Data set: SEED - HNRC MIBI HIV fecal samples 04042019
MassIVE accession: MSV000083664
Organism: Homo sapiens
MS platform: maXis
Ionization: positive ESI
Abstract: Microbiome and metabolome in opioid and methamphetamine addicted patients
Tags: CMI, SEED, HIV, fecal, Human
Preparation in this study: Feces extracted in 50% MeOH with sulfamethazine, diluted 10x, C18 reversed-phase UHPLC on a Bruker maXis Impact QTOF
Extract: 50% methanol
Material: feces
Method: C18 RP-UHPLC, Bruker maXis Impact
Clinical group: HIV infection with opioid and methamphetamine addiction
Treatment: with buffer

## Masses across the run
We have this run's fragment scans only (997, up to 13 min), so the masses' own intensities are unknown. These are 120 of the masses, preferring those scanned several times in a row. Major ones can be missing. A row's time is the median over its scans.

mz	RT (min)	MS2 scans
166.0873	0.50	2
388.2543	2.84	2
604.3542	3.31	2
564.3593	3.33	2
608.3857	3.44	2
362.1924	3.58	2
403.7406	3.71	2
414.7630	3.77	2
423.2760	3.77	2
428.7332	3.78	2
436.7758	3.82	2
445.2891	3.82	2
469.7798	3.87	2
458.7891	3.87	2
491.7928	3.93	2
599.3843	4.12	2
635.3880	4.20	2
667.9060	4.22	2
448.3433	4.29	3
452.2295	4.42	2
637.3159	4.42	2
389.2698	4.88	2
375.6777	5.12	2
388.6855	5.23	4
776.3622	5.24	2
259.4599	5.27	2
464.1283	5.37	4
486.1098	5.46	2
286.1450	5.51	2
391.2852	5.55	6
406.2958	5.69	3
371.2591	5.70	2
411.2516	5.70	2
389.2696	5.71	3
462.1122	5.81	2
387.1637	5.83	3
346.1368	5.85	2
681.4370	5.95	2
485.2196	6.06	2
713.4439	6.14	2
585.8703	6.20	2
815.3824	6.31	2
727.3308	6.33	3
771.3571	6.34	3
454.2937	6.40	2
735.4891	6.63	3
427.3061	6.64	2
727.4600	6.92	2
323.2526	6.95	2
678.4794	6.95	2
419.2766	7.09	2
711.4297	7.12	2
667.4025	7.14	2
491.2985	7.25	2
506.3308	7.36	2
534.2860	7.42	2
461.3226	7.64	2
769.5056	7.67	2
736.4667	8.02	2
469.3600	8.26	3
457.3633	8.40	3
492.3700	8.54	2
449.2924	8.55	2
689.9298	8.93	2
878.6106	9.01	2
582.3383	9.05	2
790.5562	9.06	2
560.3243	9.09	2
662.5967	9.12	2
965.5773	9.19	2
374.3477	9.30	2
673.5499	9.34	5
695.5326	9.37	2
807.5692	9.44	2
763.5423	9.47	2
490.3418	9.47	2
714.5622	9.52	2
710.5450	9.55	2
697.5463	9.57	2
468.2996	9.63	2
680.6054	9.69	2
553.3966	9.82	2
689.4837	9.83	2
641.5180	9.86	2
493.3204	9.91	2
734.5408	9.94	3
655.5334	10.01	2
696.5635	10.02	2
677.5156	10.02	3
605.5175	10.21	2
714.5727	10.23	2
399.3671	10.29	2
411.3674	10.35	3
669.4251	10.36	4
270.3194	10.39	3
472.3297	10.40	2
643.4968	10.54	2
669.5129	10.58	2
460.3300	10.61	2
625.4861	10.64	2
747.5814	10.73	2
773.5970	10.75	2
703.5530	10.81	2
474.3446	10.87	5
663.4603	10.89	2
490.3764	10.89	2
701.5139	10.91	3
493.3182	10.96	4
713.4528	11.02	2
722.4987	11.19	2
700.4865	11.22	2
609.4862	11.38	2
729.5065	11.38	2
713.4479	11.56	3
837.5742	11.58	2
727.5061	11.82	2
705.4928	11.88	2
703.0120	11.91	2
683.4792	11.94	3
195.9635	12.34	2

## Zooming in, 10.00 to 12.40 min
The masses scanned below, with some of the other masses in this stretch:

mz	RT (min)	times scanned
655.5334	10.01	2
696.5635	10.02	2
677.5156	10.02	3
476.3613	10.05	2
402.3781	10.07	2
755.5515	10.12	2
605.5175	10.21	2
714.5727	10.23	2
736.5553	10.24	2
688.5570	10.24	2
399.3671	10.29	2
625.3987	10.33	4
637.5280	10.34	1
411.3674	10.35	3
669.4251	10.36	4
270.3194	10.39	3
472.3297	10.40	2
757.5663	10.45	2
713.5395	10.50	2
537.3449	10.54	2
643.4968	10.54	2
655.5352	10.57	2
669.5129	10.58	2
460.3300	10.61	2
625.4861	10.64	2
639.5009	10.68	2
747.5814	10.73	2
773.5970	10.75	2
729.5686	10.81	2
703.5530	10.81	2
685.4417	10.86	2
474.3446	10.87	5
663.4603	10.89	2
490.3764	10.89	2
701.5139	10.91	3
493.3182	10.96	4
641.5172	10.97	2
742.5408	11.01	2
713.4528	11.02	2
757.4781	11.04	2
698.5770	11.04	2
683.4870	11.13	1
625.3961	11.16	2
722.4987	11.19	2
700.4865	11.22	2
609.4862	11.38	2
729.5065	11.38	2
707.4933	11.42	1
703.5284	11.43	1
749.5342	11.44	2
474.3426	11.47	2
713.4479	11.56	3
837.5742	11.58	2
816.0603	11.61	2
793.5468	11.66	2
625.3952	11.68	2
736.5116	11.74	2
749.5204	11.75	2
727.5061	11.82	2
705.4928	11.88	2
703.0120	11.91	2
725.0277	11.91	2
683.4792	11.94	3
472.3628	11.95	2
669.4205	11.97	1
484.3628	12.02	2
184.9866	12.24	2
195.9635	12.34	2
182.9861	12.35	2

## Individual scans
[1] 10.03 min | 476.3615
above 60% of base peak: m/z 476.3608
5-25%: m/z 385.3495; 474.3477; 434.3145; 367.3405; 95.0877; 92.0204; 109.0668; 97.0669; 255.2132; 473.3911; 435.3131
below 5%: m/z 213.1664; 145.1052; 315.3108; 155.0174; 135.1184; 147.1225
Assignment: Low-mass fragments fit 135.1184 C10H15+.

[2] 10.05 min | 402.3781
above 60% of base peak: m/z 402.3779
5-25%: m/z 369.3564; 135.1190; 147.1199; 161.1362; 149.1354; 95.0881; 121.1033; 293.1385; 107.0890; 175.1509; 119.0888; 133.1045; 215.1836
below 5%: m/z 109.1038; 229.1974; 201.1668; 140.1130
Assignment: Unassigned.

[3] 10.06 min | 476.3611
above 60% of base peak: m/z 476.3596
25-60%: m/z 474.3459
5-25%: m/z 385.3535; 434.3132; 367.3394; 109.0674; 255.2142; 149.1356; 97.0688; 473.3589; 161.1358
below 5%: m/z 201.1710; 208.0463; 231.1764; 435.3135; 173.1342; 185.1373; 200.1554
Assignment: Low-mass fragments fit 173.1342 C13H17+.

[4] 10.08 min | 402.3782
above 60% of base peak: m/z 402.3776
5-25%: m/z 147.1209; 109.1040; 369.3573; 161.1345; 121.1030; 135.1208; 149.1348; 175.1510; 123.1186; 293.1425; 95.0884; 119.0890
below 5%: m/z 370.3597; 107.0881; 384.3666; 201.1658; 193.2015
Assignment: Low-mass fragments fit 161.1345 C12H17+, 123.1186 C9H15+, 121.1030 C9H13+.

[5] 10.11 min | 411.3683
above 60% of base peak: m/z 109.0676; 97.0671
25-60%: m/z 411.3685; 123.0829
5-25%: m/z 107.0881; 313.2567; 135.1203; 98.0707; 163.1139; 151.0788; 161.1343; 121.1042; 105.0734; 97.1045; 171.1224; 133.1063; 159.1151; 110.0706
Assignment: Low-mass fragments fit 163.1139 C11H15O+, 161.1343 C12H17+.

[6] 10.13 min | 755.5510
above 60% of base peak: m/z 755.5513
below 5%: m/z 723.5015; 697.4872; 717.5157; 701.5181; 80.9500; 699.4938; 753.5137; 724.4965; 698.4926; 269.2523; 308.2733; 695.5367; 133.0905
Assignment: Precursor loses C4H8 to 699.4938, C2H4O2 to 695.5367.

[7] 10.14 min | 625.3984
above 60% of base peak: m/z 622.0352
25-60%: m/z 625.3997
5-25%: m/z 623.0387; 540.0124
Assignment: Ion formula probably C34H57O10+. This spectrum alone may not be enough to confirm it. Much of the strong signal is not assigned to this ion.

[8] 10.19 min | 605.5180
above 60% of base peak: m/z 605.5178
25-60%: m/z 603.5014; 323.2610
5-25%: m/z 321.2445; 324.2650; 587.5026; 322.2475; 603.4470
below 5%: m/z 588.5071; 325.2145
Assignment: Candidate ion formulas, none certain: C38H69O5+ 0.13.

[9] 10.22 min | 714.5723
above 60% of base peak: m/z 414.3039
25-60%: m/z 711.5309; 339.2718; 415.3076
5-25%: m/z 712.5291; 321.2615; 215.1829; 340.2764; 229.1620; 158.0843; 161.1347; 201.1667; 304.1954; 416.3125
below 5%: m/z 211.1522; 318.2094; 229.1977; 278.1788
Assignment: Likely formula C44H75NO6 ([M+H]+, ion C44H76NO6+). Estimated probability 0.93.
Structure candidates for C44H75NO6 [M+H]+, most likely first:
CCCCCCCCC=CCCCCCCCC(=O)OC1CCC2(C)C(CCC3C2CC(O)C2(C)C(C(C)CCC(=O)NCC(=O)O)CCC32)C1 (in silico): 0.14
other: 0.86
Annotated peaks:
161.1347 C12H17+
229.1977 C17H25+
278.1788 C16H24NO3+
318.2094 C19H28NO3+
321.2615 C24H33+
339.2718 C24H35O+
414.3039 C26H40NO3+

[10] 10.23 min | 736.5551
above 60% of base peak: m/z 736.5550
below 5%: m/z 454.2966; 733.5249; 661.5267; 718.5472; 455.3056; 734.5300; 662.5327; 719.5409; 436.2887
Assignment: Comes out with scan 9, and the two masses fit one molecule, C44H75NO6, as [M+H]+ there and [M+Na]+ here. That would make the ion C44H75NNaO6+.
Structure candidates for C44H75NO6 [M+Na]+, most likely first:
CCCCCCCCC=CCCCCCCCC(=O)OC1CCC2(C)C(CCC3C2CC(O)C2(C)C(C(C)CCC(=O)NCC(=O)O)CCC32)C1 (in silico): 0.07
CCCCCCCCC=CCCCCCCCC(=O)OC1CCC2(C)C(C1)CC(O)C1C2CCC2(C)C(C(C)CCC(=O)NCC(=O)O)CCC12 (in silico): 0.05
CCCCCCCCC=CCCCCCCCC(=O)OC1CC2CC(O)CCC2(C)C2CCC3(C)C(C(C)CCC(=O)NCC(=O)O)CCC3C12 (in silico): 0.03
other: 0.85
Annotated peaks:
661.5267 C44H69O4+
718.5472 C44H73NNaO5+ (H2O lost)
736.5550 precursor

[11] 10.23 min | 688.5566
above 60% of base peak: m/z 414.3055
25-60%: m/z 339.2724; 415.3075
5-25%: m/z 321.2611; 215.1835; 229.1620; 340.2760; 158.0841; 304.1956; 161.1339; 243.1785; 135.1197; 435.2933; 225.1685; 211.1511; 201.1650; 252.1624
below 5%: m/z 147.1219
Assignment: Tentatively CCCCCCCCCCCCCCCC(=O)OC1CCC2(C)C(CCC3C2CC(O)C2(C)C(C(C)CCC(=O)NCC(=O)O)CCC32)C1 or a related isomer (C42H73NO6, [M+H]+). Estimated probability 0.59. Likely class: Steroids and steroid derivatives.
Annotated peaks:
161.1339 C12H17+
201.1650 C15H21+
252.1624 C14H22NO3+
321.2611 C24H33+
339.2724 C24H35O+
414.3055 C26H40NO3+

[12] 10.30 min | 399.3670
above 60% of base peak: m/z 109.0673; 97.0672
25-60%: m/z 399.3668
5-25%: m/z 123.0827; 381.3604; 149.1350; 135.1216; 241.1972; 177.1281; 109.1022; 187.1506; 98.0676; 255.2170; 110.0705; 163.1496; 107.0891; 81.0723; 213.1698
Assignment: Low-mass fragments fit 163.1496 C12H19+, 109.1022 C8H13+.

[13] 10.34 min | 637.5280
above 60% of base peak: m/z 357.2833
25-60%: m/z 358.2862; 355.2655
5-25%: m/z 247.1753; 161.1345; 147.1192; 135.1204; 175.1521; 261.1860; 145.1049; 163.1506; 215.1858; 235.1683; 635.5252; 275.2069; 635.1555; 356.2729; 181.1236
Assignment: Low-mass fragments fit 161.1345 C12H17+.

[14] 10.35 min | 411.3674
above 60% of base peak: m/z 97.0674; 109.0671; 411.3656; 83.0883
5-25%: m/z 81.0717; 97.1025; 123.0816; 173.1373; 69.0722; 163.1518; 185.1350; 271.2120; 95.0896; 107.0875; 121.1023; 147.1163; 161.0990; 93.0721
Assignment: Low-mass fragments fit 123.0816 C8H11O+, 121.1023 C9H13+, 97.1025 C7H13+.

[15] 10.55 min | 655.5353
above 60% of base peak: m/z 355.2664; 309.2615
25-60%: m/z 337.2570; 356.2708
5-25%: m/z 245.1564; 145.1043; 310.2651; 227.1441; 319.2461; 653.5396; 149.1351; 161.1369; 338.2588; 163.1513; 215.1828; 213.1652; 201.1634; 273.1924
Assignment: Likely formula C42H70O5 ([M+H]+, ion C42H71O5+). A better scan would help confirm this. Estimated probability 0.77.
Structure candidates for C42H70O5 [M+H]+, most likely first:
12-keto lithocholic acid-oleic acid, CCCCCCCCC=CCCCCCCCC(=O)OC1CCC2(C)C(CCC3C2CC(=O)C2(C)C(C(C)CCC(=O)O)CCC32)C1 (in silico): 0.14
other: 0.86
Annotated peaks:
213.1652 C16H21+
227.1441 C16H19O+
245.1564 C16H21O2+
309.2615 C23H33+
319.2461 C24H31+
337.2570 C24H33O+
355.2664 C24H35O2+

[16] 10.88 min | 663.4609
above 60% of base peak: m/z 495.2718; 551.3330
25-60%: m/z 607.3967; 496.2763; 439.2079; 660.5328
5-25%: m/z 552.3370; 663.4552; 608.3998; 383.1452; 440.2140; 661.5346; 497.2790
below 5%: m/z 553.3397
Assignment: Likely Tris(2,4-di-tert-butylphenyl)phosphate, CC(C)(C)c1ccc(OP(=O)(Oc2ccc(C(C)(C)C)cc2C(C)(C)C)Oc2ccc(C(C)(C)C)cc2C(C)(C)C)c(C(C)(C)C)c1 (C42H63O4P, [M+H]+). Estimated probability 0.83. Likely class: Organic phosphoric acids and derivatives.
Structure candidates for C42H63O4P [M+H]+, most likely first:
Tris(2,4-di-tert-butylphenyl)phosphate, CC(C)(C)c1ccc(OP(=O)(Oc2ccc(C(C)(C)C)cc2C(C)(C)C)Oc2ccc(C(C)(C)C)cc2C(C)(C)C)c(C(C)(C)C)c1: 0.83
other: 0.17
Annotated peaks:
383.1452 C22H24O4P+
439.2079 C26H32O4P+
495.2718 C30H40O4P+ (C12H24 lost)
551.3330 C34H48O4P+ (C8H16 lost)
607.3967 C38H56O4P+ (C4H8 lost)
663.4552 precursor

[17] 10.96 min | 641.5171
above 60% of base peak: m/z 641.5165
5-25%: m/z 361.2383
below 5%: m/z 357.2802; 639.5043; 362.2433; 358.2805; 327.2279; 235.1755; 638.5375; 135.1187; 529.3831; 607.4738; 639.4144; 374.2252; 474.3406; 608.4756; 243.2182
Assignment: Ion formula probably C41H69O5+.
Annotated peaks:
135.1187 C10H15+
357.2802 C24H37O2+
361.2383 C22H33O4+
607.4738 C40H63O4+
641.5165 precursor

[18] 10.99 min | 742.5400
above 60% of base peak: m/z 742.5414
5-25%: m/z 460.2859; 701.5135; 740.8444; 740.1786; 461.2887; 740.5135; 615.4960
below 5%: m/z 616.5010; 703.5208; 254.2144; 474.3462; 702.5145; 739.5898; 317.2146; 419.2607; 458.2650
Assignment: Ion formula probably C39H78NNaO8P+. A better scan would help confirm this. Estimated probability 0.64.
Annotated peaks:
254.2144 C15H28NO2+
317.2146 C20H29O3+
419.2607 C21H40O6P+
458.2650 C21H42NNaO6P+
742.5414 precursor

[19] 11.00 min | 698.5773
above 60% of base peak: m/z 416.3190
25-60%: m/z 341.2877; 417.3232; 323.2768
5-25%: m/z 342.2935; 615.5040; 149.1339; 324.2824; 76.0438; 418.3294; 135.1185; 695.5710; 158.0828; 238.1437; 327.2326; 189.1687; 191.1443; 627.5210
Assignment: Tentatively CCCCCCCCC=CCCCCCCCC(=O)OC1CCC2(C)C(CCC3C2CCC2(C)C(C(C)CCC(=O)NCC(=O)O)CCC32)C1 or a related isomer (C44H75NO5, [M+H]+). Estimated probability 0.63. Likely class: Steroids and steroid derivatives.
Annotated peaks:
135.1185 C10H15+
149.1339 C11H17+
158.0828 C7H12NO3+
191.1443 C13H19O+
323.2768 C24H35+
327.2326 C22H31O2+
341.2877 C24H37O+
416.3190 C26H42NO3+
615.5040 C39H67O5+ (C5H9N lost)
627.5210 C44H67O2+

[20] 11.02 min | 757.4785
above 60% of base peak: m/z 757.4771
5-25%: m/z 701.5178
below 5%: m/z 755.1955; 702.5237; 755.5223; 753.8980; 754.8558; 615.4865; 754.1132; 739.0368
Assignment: Ion formula probably C39H70N2O10P+. A better scan would help confirm this.

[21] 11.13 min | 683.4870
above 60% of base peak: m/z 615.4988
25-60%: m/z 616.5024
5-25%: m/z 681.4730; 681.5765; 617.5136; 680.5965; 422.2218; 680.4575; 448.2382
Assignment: Candidate ion formulas, none certain: C46H67O2S+ 0.22.

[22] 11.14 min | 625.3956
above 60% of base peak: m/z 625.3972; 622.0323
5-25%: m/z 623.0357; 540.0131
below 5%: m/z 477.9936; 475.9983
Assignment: Ion formula probably C32H58NaO10+. Another ion of the same compound would help confirm this.

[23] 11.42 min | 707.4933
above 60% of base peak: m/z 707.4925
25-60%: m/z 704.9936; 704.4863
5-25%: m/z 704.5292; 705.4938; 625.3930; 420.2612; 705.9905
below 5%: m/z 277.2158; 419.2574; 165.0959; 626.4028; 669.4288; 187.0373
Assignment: Ion formula probably C45H71O2S2+. A better scan would help confirm this.

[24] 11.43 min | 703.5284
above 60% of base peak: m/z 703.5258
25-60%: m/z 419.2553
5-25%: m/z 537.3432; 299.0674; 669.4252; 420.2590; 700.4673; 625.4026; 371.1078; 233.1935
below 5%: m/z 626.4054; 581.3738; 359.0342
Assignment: Ion formula probably C39H72N2NaO7+. A better scan would help confirm this.

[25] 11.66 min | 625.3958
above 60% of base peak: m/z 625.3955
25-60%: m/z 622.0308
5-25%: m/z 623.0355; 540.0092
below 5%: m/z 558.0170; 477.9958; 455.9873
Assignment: Ion formula probably C32H58NaO10+. Another ion of the same compound would help confirm this.

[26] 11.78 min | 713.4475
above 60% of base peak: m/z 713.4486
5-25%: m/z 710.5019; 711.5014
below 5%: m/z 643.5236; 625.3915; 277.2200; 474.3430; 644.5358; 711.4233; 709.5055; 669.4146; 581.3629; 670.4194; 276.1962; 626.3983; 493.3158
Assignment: Ion formula probably C36H66NaO12+. Another ion of the same compound would help confirm this.

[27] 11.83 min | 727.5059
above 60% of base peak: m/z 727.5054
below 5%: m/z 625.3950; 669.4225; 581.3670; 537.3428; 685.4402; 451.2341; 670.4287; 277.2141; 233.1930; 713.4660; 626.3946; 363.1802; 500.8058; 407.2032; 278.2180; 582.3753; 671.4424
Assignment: Unassigned.

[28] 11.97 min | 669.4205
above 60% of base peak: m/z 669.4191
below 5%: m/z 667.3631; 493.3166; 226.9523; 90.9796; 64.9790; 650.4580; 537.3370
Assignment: Ion formula probably C34H62NaO11+. Another ion of the same compound would help confirm this.

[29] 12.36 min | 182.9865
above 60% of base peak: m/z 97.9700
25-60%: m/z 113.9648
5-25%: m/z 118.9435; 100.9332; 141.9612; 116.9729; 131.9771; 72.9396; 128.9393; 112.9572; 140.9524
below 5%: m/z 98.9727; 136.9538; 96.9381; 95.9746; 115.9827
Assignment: Likely inorganic or metal-containing ion. Estimated probability 0.80.

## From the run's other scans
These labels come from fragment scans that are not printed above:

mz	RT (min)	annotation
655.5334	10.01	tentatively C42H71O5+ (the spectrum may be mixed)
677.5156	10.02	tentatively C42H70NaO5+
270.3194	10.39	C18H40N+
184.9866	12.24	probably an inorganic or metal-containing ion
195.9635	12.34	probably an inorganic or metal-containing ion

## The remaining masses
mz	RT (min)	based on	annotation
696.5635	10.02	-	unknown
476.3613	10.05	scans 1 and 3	unknown
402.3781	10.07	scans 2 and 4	unknown
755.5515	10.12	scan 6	unknown
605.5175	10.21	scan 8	unknown
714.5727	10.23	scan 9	probably C44H75NO6 [M+H]+
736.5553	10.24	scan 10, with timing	probably [M+Na]+ of the molecule that gives 714.5727 (C44H75NO6)
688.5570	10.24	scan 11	tentatively CCCCCCCCCCCCCCCC(=O)OC1CCC2(C)C(CCC3C2CC(O)C2(C)C(C(C)CCC(=O)NCC(=O)O)CCC32)C1 or an isomer, C42H73NO6 [M+H]+
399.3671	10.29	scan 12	unknown
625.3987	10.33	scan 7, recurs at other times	tentatively C34H57O10+ (the spectrum may be mixed) (perhaps background, or a peak's tail)
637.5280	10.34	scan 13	unknown
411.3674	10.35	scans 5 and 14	unknown
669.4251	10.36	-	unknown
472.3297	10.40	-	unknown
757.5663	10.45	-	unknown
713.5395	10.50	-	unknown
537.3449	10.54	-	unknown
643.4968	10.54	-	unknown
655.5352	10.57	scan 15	probably C42H70O5 [M+H]+
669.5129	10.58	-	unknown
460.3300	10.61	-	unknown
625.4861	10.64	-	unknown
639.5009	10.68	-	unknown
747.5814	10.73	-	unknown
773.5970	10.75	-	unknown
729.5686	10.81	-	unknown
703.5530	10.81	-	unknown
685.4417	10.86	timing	probably [M+Na]+ of the molecule that gives 663.4603 (likely Tris(2,4-di-tert-butylphenyl)phosphate), usually a lab contaminant
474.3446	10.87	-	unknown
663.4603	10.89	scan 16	likely Tris(2,4-di-tert-butylphenyl)phosphate, C42H63O4P [M+H]+, usually a lab contaminant
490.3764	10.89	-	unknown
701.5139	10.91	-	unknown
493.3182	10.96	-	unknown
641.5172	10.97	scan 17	tentatively C41H69O5+
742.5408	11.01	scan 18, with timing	tentatively C39H78NNaO8P+, though it may just be [M+2Na-H]+ of the molecule that gives 698.5770 (C44H75NO5)
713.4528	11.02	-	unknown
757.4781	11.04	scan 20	tentatively C39H70N2O10P+
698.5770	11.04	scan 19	tentatively CCCCCCCCC=CCCCCCCCC(=O)OC1CCC2(C)C(CCC3C2CCC2(C)C(C(C)CCC(=O)NCC(=O)O)CCC32)C1 or an isomer, C44H75NO5 [M+H]+
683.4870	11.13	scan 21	unknown
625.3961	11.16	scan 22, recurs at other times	tentatively C32H58NaO10+ (perhaps background, or a peak's tail)
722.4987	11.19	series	probably an ethoxylated polymer, in a series 44.026 Da apart in neutral mass
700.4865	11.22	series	probably an ethoxylated polymer, in a series 44.026 Da apart in neutral mass
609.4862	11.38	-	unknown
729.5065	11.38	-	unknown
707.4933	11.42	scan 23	tentatively C45H71O2S2+
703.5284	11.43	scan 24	tentatively C39H72N2NaO7+
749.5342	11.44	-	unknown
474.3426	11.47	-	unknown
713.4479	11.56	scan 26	tentatively C36H66NaO12+
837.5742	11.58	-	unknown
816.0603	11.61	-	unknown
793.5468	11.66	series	probably an ethoxylated polymer, in a series 44.026 Da apart in neutral mass
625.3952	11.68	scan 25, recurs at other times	tentatively C32H58NaO10+ (perhaps background, or a peak's tail)
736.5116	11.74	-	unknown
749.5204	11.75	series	probably an ethoxylated polymer, in a series 44.026 Da apart in neutral mass
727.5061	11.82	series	probably an ethoxylated polymer, in a series 44.026 Da apart in neutral mass
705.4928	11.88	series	probably an ethoxylated polymer, in a series 44.026 Da apart in neutral mass
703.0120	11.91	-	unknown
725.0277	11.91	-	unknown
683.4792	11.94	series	probably an ethoxylated polymer, in a series 44.026 Da apart in neutral mass
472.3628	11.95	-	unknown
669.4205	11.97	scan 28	tentatively C34H62NaO11+
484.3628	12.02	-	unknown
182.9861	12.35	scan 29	probably an inorganic or metal-containing ion

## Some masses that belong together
- At 10.23 min, 2 masses probably come from one molecule, C44H75NO6: 714.5727 [M+H]+ and 736.5553 [M+Na]+.
- At 10.89 min, 2 masses probably come from one molecule, likely Tris(2,4-di-tert-butylphenyl)phosphate (C42H63O4P), usually a lab contaminant: 663.4603 [M+H]+ and 685.4417 [M+Na]+.